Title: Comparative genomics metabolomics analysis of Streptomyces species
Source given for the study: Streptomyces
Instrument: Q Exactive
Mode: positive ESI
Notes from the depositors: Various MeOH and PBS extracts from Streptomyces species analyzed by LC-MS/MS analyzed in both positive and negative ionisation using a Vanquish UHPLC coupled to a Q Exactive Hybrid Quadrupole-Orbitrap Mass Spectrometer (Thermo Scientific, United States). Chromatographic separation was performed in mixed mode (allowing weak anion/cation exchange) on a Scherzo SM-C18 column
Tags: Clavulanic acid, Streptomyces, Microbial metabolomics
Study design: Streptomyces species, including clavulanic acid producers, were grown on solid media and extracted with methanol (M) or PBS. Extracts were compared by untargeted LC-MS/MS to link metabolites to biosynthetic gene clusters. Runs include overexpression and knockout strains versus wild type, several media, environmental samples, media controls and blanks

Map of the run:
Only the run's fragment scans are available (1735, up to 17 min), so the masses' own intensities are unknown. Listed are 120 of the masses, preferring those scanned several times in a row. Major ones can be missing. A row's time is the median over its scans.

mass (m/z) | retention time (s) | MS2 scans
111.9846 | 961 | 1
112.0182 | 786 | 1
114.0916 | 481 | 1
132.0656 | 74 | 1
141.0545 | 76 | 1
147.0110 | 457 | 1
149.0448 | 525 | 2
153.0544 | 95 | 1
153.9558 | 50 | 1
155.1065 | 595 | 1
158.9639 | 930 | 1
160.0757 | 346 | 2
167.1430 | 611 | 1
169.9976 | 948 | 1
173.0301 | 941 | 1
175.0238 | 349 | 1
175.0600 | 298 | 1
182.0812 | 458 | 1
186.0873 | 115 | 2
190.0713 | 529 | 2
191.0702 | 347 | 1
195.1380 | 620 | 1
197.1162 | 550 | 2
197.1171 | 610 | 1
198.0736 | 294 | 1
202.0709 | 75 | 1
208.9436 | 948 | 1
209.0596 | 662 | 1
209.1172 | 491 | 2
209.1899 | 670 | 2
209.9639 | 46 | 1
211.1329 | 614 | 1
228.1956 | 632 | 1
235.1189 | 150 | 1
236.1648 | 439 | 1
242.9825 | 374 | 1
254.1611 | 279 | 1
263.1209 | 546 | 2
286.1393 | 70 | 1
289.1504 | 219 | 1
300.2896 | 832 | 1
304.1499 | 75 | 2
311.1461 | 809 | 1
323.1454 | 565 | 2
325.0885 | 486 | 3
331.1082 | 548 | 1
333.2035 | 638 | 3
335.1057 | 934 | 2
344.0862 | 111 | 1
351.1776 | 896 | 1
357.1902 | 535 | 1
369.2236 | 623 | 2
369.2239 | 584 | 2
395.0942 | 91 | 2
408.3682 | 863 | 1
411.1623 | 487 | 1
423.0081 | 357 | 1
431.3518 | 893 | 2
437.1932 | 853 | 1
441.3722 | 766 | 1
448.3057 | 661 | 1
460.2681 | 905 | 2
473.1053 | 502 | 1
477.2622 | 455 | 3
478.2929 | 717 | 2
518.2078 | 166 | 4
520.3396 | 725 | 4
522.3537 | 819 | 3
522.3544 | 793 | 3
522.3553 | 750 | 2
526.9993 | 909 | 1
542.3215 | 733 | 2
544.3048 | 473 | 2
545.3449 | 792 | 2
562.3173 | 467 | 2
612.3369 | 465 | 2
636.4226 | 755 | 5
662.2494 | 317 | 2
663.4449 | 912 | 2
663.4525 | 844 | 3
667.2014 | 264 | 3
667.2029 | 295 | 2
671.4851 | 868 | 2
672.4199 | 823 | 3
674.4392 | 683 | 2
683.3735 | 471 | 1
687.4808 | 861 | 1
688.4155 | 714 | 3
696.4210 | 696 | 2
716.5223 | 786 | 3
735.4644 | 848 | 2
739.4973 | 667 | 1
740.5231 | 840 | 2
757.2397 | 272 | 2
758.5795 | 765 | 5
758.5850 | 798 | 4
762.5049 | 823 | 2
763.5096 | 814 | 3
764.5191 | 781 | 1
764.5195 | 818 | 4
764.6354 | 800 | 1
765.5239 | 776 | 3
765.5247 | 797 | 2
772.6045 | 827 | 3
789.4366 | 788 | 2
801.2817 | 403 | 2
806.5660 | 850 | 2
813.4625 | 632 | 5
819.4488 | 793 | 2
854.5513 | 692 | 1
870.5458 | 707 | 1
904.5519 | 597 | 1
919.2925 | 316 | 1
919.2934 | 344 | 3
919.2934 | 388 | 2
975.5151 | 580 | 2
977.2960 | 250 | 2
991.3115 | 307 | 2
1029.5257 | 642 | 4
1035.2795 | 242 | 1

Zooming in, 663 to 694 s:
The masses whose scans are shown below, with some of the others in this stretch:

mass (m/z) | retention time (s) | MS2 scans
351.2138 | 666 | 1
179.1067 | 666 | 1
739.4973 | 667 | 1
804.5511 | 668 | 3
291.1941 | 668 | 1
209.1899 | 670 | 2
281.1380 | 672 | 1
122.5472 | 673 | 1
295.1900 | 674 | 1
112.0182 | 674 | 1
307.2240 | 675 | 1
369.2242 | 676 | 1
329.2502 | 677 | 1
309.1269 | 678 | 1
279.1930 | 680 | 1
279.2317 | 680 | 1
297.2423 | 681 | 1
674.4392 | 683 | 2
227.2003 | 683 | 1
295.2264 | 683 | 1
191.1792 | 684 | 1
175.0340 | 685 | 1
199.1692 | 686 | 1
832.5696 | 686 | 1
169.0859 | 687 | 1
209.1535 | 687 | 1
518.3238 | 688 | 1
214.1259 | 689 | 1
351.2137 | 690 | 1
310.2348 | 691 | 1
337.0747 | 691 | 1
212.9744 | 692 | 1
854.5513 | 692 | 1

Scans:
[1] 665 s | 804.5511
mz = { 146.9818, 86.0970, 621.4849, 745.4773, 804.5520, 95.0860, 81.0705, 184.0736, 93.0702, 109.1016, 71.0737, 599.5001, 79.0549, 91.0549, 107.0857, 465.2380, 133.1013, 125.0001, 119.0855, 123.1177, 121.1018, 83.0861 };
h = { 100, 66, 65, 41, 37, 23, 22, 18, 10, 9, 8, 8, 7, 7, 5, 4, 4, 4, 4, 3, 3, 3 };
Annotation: A weak lead: PC 36:4, C44H80NO8P, [M+Na]+. Estimated probability 0.59.
Peak formulas, by exact mass: 804.5520 C44H80NNaO8P+ (precursor); 146.9818 C2H5NaO4P+; 109.1016 C8H13+; 107.0857 C8H11+; 95.0860 C7H11+; 93.0702 C7H9+; 91.0549 C7H7+; 86.0970 C5H12N+; 81.0705 C6H9+; 79.0549 C6H7+

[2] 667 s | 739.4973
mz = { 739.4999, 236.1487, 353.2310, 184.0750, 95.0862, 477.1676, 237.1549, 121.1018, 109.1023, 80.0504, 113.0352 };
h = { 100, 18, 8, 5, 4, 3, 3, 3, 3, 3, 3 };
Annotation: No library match. Formula: undetermined. Low-mass fragments fit 121.1018 C9H13+, 113.0352 C4H5N2O2+, 95.0862 C7H11+.

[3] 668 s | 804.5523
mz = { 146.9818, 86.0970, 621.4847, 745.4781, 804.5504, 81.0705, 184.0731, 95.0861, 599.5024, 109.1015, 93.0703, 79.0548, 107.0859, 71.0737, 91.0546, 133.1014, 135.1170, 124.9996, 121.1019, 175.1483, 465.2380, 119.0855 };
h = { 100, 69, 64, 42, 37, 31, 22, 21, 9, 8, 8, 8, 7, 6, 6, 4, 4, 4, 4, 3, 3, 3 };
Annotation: A weak lead: PC 36:4, C44H80NO8P, [M+Na]+. Estimated probability 0.59.
Peak formulas, by exact mass: 804.5504 C44H80NNaO8P+ (precursor); 745.4781 C41H71NaO8P+ (loss of C3H9N); 599.5024 C37H68NaO4+; 146.9818 C2H5NaO4P+; 109.1015 C8H13+; 107.0859 C8H11+; 95.0861 C7H11+; 93.0703 C7H9+; 91.0546 C7H7+; 86.0970 C5H12N+; 81.0705 C6H9+; 79.0548 C6H7+

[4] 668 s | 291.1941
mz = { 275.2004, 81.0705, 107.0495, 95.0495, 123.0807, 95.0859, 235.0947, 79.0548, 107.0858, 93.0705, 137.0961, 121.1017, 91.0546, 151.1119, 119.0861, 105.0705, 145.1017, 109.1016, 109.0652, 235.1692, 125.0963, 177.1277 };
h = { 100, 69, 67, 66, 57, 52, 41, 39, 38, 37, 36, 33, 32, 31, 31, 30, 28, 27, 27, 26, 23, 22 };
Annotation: Best ion formula, uncertain: C18H27O3+. This scan alone may not settle the call. Estimated probability 0.62.
Peak formulas, by exact mass: 235.1692 C15H23O2+ (loss of C3H4O); 177.1277 C12H17O+; 151.1119 C10H15O+; 145.1017 C11H13+; 137.0961 C9H13O+; 125.0963 C8H13O+; 123.0807 C8H11O+; 121.1017 C9H13+; 119.0861 C9H11+; 109.1016 C8H13+; 109.0652 C7H9O+; 107.0858 C8H11+; 107.0495 C7H7O+; 105.0705 C8H9+; 95.0859 C7H11+; 95.0495 C6H7O+; 93.0705 C7H9+; 91.0546 C7H7+; 81.0705 C6H9+; 79.0548 C6H7+

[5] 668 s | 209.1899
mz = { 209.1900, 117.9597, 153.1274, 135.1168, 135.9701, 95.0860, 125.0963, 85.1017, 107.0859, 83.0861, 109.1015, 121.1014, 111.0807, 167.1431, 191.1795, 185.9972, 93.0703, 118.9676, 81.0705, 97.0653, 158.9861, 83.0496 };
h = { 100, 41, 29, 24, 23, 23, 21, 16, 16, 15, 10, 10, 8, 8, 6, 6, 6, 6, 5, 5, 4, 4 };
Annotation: Ion formula C14H25O+; adduct and structure open. Estimated probability 1.00.
Peak formulas, by exact mass: 209.1900 C14H25O+ (precursor); 191.1795 C14H23+ (loss of H2O); 167.1431 C11H19O+ (loss of C3H6); 153.1274 C10H17O+ (loss of C4H8); 135.1168 C10H15+ (loss of C4H10O); 125.0963 C8H13O+ (loss of C6H12); 121.1014 C9H13+ (loss of C5H12O); 111.0807 C7H11O+ (loss of C7H14); 109.1015 C8H13+; 107.0859 C8H11+; 97.0653 C6H9O+; 95.0860 C7H11+; 93.0703 C7H9+; 85.1017 C6H13+; 83.0861 C6H11+; 83.0496 C5H7O+; 81.0705 C6H9+

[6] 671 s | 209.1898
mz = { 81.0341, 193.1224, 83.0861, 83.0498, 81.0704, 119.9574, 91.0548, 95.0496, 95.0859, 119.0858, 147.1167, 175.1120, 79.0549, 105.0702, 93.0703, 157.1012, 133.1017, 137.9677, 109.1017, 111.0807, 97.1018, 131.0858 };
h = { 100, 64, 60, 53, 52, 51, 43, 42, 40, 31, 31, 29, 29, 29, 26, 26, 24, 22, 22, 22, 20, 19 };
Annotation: Ion C14H25O+, likely [M+H]+ of C14H24O; structure open. Estimated probability 0.94.
Structure candidates for C14H24O [M+H]+, most likely first: 0.11 2-decylfuran, CCCCCCCCCCc1ccco1; 0.89 none of these
Peak formulas, by exact mass: 147.1167 C11H15+; 111.0807 C7H11O+ (loss of C7H14); 109.1017 C8H13+; 105.0702 C8H9+; 97.1018 C7H13+; 95.0859 C7H11+; 95.0496 C6H7O+; 93.0703 C7H9+; 91.0548 C7H7+; 83.0861 C6H11+; 83.0498 C5H7O+; 81.0704 C6H9+; 81.0341 C5H5O+; 79.0549 C6H7+

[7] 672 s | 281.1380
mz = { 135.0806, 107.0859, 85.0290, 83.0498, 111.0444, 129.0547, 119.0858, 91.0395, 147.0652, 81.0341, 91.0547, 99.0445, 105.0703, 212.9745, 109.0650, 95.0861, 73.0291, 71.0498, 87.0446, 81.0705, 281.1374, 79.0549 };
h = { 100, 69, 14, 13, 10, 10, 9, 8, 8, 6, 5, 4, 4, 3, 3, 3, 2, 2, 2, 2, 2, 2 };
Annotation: Ion formula C15H21O5+; adduct and structure open. Estimated probability 0.99.
Structure candidates for C15H22O6 [M+H-H2O]+, most likely first: 0.09 Cc1ccc(C2OC(CO)C(O)C(C(O)CO)O2)cc1C; 0.05 Cc1ccc(C2OCC(O)C(C(O)C(O)CO)O2)c(C)c1; 0.86 none of these
Peak formulas, by exact mass: 281.1374 C15H21O5+ (precursor); 147.0652 C6H11O4+; 135.0806 C9H11O+; 129.0547 C6H9O3+; 119.0858 C9H11+; 111.0444 C6H7O2+; 107.0859 C8H11+; 99.0445 C5H7O2+; 91.0547 C7H7+; 91.0395 C3H7O3+; 85.0290 C4H5O2+; 83.0498 C5H7O+; 81.0341 C5H5O+

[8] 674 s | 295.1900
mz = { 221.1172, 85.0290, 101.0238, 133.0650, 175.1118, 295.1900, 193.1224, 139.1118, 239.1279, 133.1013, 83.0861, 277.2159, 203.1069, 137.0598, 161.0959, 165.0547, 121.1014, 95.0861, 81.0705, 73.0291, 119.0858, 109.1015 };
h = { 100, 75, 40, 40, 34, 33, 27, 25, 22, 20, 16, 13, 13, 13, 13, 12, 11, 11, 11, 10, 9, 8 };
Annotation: Ion formula C17H27O4+; adduct and structure open. Estimated probability 0.99.
Peak formulas, by exact mass: 295.1900 C17H27O4+ (precursor); 239.1279 C13H19O4+ (loss of C4H8); 221.1172 C13H17O3+ (loss of C4H10O); 193.1224 C12H17O2+; 175.1118 C12H15O+; 165.0547 C9H9O3+; 161.0959 C11H13O+; 139.1118 C9H15O+; 137.0598 C8H9O2+; 133.1013 C10H13+; 133.0650 C9H9O+; 121.1014 C9H13+; 119.0858 C9H11+; 109.1015 C8H13+; 101.0238 C4H5O3+; 95.0861 C7H11+; 85.0290 C4H5O2+; 83.0861 C6H11+; 81.0705 C6H9+; 73.0291 C3H5O2+

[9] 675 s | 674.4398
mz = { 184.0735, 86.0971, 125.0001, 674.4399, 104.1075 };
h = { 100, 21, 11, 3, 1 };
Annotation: Best ion formula, uncertain: C35H65NO9P+. Estimated probability 0.90.
Peak formulas, by exact mass: 674.4399 C35H65NO9P+ (precursor); 184.0735 C5H15NO4P+; 125.0001 C2H6O4P+; 86.0971 C5H12N+

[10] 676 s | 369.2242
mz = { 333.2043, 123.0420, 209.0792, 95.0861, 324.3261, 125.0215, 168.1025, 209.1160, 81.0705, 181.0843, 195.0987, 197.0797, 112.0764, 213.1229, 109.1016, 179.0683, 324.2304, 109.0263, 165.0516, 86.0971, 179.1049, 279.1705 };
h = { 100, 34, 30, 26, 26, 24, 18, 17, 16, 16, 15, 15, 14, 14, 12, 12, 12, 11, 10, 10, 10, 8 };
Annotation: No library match. Formula: undetermined. Mass differences fit 2 H2O to 333.2043. Low-mass fragments fit 168.1025 C9H14NO2+, 112.0764 C6H10NO+, 109.1016 C8H13+, 95.0861 C7H11+, 86.0971 C5H12N+, 81.0705 C6H9+.

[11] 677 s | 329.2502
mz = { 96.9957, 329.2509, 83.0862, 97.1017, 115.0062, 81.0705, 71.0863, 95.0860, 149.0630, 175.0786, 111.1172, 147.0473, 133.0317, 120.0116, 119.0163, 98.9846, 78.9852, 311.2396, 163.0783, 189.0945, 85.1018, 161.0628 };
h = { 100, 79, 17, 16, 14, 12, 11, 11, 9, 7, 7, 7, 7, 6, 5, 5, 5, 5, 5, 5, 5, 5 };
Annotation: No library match. Formula: undetermined. Low-mass fragments fit 111.1172 C8H15+, 97.1017 C7H13+, 95.0860 C7H11+, 85.1018 C6H13+, 83.0862 C6H11+, 81.0705 C6H9+, 71.0863 C5H11+.

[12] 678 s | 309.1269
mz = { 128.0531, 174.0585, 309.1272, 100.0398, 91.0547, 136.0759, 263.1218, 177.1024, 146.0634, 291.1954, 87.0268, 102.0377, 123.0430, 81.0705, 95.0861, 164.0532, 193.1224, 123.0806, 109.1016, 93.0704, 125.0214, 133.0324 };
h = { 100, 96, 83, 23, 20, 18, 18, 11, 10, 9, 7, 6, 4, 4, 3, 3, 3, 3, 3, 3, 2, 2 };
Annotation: [M+H]+ of C15H20N2O3S, probably benzylpenilloic acid, CC1(C)SC(CNC(=O)Cc2ccccc2)NC1C(=O)O. Estimated probability 0.77. Likely class: Carboxylic acids and derivatives.
Structure candidates for C15H20N2O3S [M+H]+, most likely first: 0.77 benzylpenilloic acid, CC1(C)SC(CNC(=O)Cc2ccccc2)NC1C(=O)O; 0.23 none of these
Peak formulas, by exact mass: 309.1272 C15H21N2O3S+ (precursor); 263.1218 C14H19N2OS+ (loss of CH2O2); 177.1024 C10H13N2O+; 174.0585 C7H12NO2S+; 146.0634 C6H12NOS+; 136.0759 C8H10NO+; 128.0531 C6H10NS+; 102.0377 C4H8NS+; 100.0398 C4H6NO2+; 91.0547 C7H7+ benzyl/tropylium; 87.0268 C4H7S+

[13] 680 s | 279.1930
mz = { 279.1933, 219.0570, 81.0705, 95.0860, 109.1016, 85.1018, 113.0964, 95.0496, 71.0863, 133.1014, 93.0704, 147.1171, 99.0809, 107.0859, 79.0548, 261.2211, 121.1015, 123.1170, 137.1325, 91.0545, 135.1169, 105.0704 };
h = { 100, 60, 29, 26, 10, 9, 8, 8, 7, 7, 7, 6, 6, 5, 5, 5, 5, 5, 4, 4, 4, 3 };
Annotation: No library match. Formula: undetermined. Low-mass fragments fit 137.1325 C10H17+, 123.1170 C9H15+, 113.0964 C7H13O+, 109.1016 C8H13+, 99.0809 C6H11O+, 95.0860 C7H11+, 85.1018 C6H13+, 81.0705 C6H9+, 79.0548 C6H7+.

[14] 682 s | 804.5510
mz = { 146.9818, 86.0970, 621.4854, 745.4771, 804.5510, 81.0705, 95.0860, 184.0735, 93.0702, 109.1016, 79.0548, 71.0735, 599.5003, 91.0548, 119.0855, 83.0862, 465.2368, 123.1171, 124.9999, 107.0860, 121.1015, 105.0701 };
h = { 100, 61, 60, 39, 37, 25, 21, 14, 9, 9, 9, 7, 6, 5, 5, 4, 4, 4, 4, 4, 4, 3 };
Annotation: A weak lead: PC 36:4, C44H80NO8P, [M+Na]+. Estimated probability 0.59.
Peak formulas, by exact mass: 804.5510 C44H80NNaO8P+ (precursor); 146.9818 C2H5NaO4P+; 119.0855 C9H11+; 109.1016 C8H13+; 95.0860 C7H11+; 93.0702 C7H9+; 91.0548 C7H7+; 86.0970 C5H12N+; 83.0862 C6H11+; 81.0705 C6H9+; 79.0548 C6H7+

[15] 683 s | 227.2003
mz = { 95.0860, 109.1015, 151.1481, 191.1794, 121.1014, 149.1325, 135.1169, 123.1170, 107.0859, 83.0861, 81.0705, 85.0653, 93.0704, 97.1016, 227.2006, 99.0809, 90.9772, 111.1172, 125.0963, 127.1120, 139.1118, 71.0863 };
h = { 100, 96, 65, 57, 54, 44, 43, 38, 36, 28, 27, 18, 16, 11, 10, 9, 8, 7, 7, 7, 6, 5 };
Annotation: Ion C14H27O2+, likely [M+H]+ of C14H26O2; structure open. Estimated probability 0.95.
Peak formulas, by exact mass: 227.2006 C14H27O2+ (precursor); 191.1794 C14H23+ (loss of 2 H2O); 151.1481 C11H19+ (loss of C3H8O2); 149.1325 C11H17+; 139.1118 C9H15O+ (loss of C5H12O); 127.1120 C8H15O+; 125.0963 C8H13O+; 123.1170 C9H15+; 121.1014 C9H13+; 111.1172 C8H15+; 109.1015 C8H13+; 107.0859 C8H11+; 99.0809 C6H11O+; 97.1016 C7H13+; 95.0860 C7H11+; 93.0704 C7H9+; 85.0653 C5H9O+; 83.0861 C6H11+; 81.0705 C6H9+; 71.0863 C5H11+

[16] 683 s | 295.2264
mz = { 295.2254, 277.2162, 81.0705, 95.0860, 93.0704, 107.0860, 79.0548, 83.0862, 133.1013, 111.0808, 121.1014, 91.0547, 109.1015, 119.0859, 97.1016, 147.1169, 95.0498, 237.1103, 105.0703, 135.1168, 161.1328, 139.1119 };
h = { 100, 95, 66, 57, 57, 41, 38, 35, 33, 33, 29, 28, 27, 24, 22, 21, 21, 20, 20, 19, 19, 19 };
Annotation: [M+H]+ of C18H30O3. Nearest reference: FA 18:3;O; the fit is partial.
Peak formulas, by exact mass: 295.2254 C18H31O3+ (precursor); 277.2162 C18H29O2+ (loss of H2O); 161.1328 C12H17+; 147.1169 C11H15+; 135.1168 C10H15+; 133.1013 C10H13+; 121.1014 C9H13+; 119.0859 C9H11+; 111.0808 C7H11O+; 109.1015 C8H13+; 107.0860 C8H11+; 105.0703 C8H9+; 97.1016 C7H13+; 95.0860 C7H11+; 95.0498 C6H7O+; 93.0704 C7H9+; 91.0547 C7H7+; 83.0862 C6H11+; 81.0705 C6H9+; 79.0548 C6H7+

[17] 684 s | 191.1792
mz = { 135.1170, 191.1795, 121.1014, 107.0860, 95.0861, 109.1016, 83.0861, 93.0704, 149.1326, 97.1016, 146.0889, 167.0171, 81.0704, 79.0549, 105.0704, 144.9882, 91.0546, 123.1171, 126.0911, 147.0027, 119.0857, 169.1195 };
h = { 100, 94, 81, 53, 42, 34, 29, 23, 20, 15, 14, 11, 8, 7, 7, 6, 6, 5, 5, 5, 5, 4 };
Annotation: Comes out with scan 15, and the two masses fit one molecule, C14H26O2, as [M+H]+ there and [M+H-2H2O]+ here. The ion is then C14H23+.
Peak formulas, by exact mass: 191.1795 C14H23+ (precursor); 149.1326 C11H17+ (loss of C3H6); 135.1170 C10H15+ (loss of C4H8); 123.1171 C9H15+ (loss of C5H8); 121.1014 C9H13+ (loss of C5H10); 119.0857 C9H11+ (loss of C5H12); 109.1016 C8H13+ (loss of C6H10); 107.0860 C8H11+ (loss of C6H12); 105.0704 C8H9+ (loss of C6H14); 97.1016 C7H13+ (loss of C7H10); 95.0861 C7H11+ (loss of C7H12); 93.0704 C7H9+ (loss of C7H14); 91.0546 C7H7+; 83.0861 C6H11+; 81.0704 C6H9+; 79.0549 C6H7+

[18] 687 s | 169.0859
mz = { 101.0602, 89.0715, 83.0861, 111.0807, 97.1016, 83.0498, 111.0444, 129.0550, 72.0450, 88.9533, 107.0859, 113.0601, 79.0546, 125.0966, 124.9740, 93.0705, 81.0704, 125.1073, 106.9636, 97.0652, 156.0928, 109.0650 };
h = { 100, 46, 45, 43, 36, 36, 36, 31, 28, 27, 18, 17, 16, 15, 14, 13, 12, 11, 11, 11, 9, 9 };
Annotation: Ion formula C9H13O3+; adduct and structure open. Estimated probability 0.96.
Peak formulas, by exact mass: 129.0550 C6H9O3+ (loss of C3H4); 125.0966 C8H13O+ (loss of CO2); 113.0601 C6H9O2+ (loss of C3H4O); 111.0807 C7H11O+ (loss of C2H2O2); 111.0444 C6H7O2+ (loss of C3H6O); 109.0650 C7H9O+ (loss of C2H4O2); 107.0859 C8H11+ (loss of CH2O3); 101.0602 C5H9O2+ (loss of C4H4O); 97.1016 C7H13+ (loss of C2O3); 97.0652 C6H9O+ (loss of C3H4O2); 93.0705 C7H9+ (loss of C2H4O3); 83.0861 C6H11+ (loss of C3H2O3); 83.0498 C5H7O+ (loss of C4H6O2); 81.0704 C6H9+ (loss of C3H4O3); 79.0546 C6H7+ (loss of C3H6O3)

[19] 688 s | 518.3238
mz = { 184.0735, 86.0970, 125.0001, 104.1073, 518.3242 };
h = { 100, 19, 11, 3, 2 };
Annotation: Ion C26H49NO7P+, likely [M+H]+ of C26H48NO7P; structure open. Estimated probability 0.78. Likely class: Glycerophospholipids.
Peak formulas, by exact mass: 518.3242 C26H49NO7P+ (precursor); 184.0735 C5H15NO4P+; 125.0001 C2H6O4P+; 86.0970 C5H12N+

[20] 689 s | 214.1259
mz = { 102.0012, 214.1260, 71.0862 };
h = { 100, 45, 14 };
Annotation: C11H19NOS, seen as [M+H]+; assigned to Octhilinone, CCCCCCCCn1sccc1=O. Estimated probability 0.97.
Structure candidates for C11H19NOS [M+H]+, most likely first: 0.97 Octhilinone, CCCCCCCCn1sccc1=O; 0.03 none of these
Peak formulas, by exact mass: 214.1260 C11H20NOS+ (precursor); 102.0012 C3H4NOS+; 71.0862 C5H11+

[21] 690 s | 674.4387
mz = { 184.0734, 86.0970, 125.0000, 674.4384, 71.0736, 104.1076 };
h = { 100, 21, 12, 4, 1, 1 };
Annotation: Best ion formula, uncertain: C35H65NO9P+. Estimated probability 0.90.
Peak formulas, by exact mass: 674.4384 C35H65NO9P+ (precursor); 184.0734 C5H15NO4P+; 125.0000 C2H6O4P+; 86.0970 C5H12N+

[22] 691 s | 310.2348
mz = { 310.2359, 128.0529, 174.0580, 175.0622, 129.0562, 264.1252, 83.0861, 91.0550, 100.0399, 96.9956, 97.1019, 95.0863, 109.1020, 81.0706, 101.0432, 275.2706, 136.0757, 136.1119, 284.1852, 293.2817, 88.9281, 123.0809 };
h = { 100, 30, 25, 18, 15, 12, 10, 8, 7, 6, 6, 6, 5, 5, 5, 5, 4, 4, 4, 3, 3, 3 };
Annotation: Ion formula C16H33NNaO3+; adduct and structure open. This ion alone may not settle the call.

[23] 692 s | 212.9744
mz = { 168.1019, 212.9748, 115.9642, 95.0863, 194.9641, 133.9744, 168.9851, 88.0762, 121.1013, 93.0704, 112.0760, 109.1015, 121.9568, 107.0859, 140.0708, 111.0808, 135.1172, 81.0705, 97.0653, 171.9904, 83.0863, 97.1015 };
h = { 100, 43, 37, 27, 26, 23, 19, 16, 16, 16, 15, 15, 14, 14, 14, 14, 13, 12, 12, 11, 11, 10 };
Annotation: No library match. Formula: undetermined. Mass differences fit H2O to 194.9641, CO2 to 168.9851.

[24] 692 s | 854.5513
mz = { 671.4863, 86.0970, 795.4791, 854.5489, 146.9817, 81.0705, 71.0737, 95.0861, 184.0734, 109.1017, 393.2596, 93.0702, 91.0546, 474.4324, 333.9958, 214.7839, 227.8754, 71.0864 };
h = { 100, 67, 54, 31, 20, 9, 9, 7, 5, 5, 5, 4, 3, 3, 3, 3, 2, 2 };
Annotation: [M+Na]+ of C44H82NO11P; a weak lead is CCCCCCC=CCCCCCCCC(=O)OCC(COP(=O)([O-])OCC[N+](C)(C)C)OC(=O)CCCCCCC1C(O)CC(O)C1C=CC(O)CCCCC or something close to it. Estimated probability 0.51. Likely class: Glycerophospholipids.
Peak formulas, by exact mass: 854.5489 C44H82NNaO11P+ (precursor); 795.4791 C41H73NaO11P+ (loss of C3H9N); 393.2596 C30H33+; 146.9817 C2H5NaO4P+; 109.1017 C8H13+; 95.0861 C7H11+; 86.0970 C5H12N+; 81.0705 C6H9+

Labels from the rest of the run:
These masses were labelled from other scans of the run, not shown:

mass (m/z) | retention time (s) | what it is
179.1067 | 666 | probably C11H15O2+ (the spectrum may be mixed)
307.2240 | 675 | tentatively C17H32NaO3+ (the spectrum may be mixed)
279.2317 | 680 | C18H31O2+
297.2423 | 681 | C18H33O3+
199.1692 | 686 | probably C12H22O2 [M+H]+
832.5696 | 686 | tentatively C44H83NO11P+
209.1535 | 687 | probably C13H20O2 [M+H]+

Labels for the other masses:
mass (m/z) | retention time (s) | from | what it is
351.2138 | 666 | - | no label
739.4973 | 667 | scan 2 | no label
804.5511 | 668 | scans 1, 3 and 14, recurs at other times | tentatively PC 36:4, C44H80NO8P [M+Na]+ (perhaps background, or a peak's tail)
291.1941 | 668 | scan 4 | tentatively C18H27O3+
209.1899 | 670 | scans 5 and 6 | probably C14H24O [M+H]+
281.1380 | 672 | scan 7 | C15H21O5+
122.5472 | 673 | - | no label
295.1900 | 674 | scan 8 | C17H27O4+
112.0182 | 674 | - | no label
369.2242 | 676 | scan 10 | no label
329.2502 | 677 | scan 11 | no label
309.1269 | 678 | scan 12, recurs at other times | likely benzylpenilloic acid, C15H20N2O3S [M+H]+ (perhaps background, or a peak's tail)
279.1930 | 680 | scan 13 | no label
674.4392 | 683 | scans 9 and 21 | tentatively C35H65NO9P+
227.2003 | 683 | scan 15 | probably C14H26O2 [M+H]+
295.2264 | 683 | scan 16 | tentatively FA 18:3;O or an isomer, C18H30O3 [M+H]+
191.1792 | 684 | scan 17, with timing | probably [M+H-2H2O]+ of the molecule that gives 227.2003 (C14H26O2)
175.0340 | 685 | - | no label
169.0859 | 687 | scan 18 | C9H13O3+
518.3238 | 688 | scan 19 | probably C26H48NO7P [M+H]+
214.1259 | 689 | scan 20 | Octhilinone, C11H19NOS [M+H]+, usually a lab contaminant
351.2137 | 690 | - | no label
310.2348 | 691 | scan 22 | probably C16H33NNaO3+
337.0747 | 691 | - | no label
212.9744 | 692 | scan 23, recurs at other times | no label (perhaps background, or a peak's tail)
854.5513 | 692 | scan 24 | tentatively CCCCCCC=CCCCCCCCC(=O)OCC(COP(=O)([O-])OCC[N+](C)(C)C)OC(=O)CCCCCCC1C(O)CC(O)C1C=CC(O)CCCCC or an isomer, C44H82NO11P [M+Na]+

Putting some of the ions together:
- At 683 s, 2 masses probably come from one molecule, C14H26O2: 227.2003 [M+H]+ and 191.1792 [M+H-2H2O]+.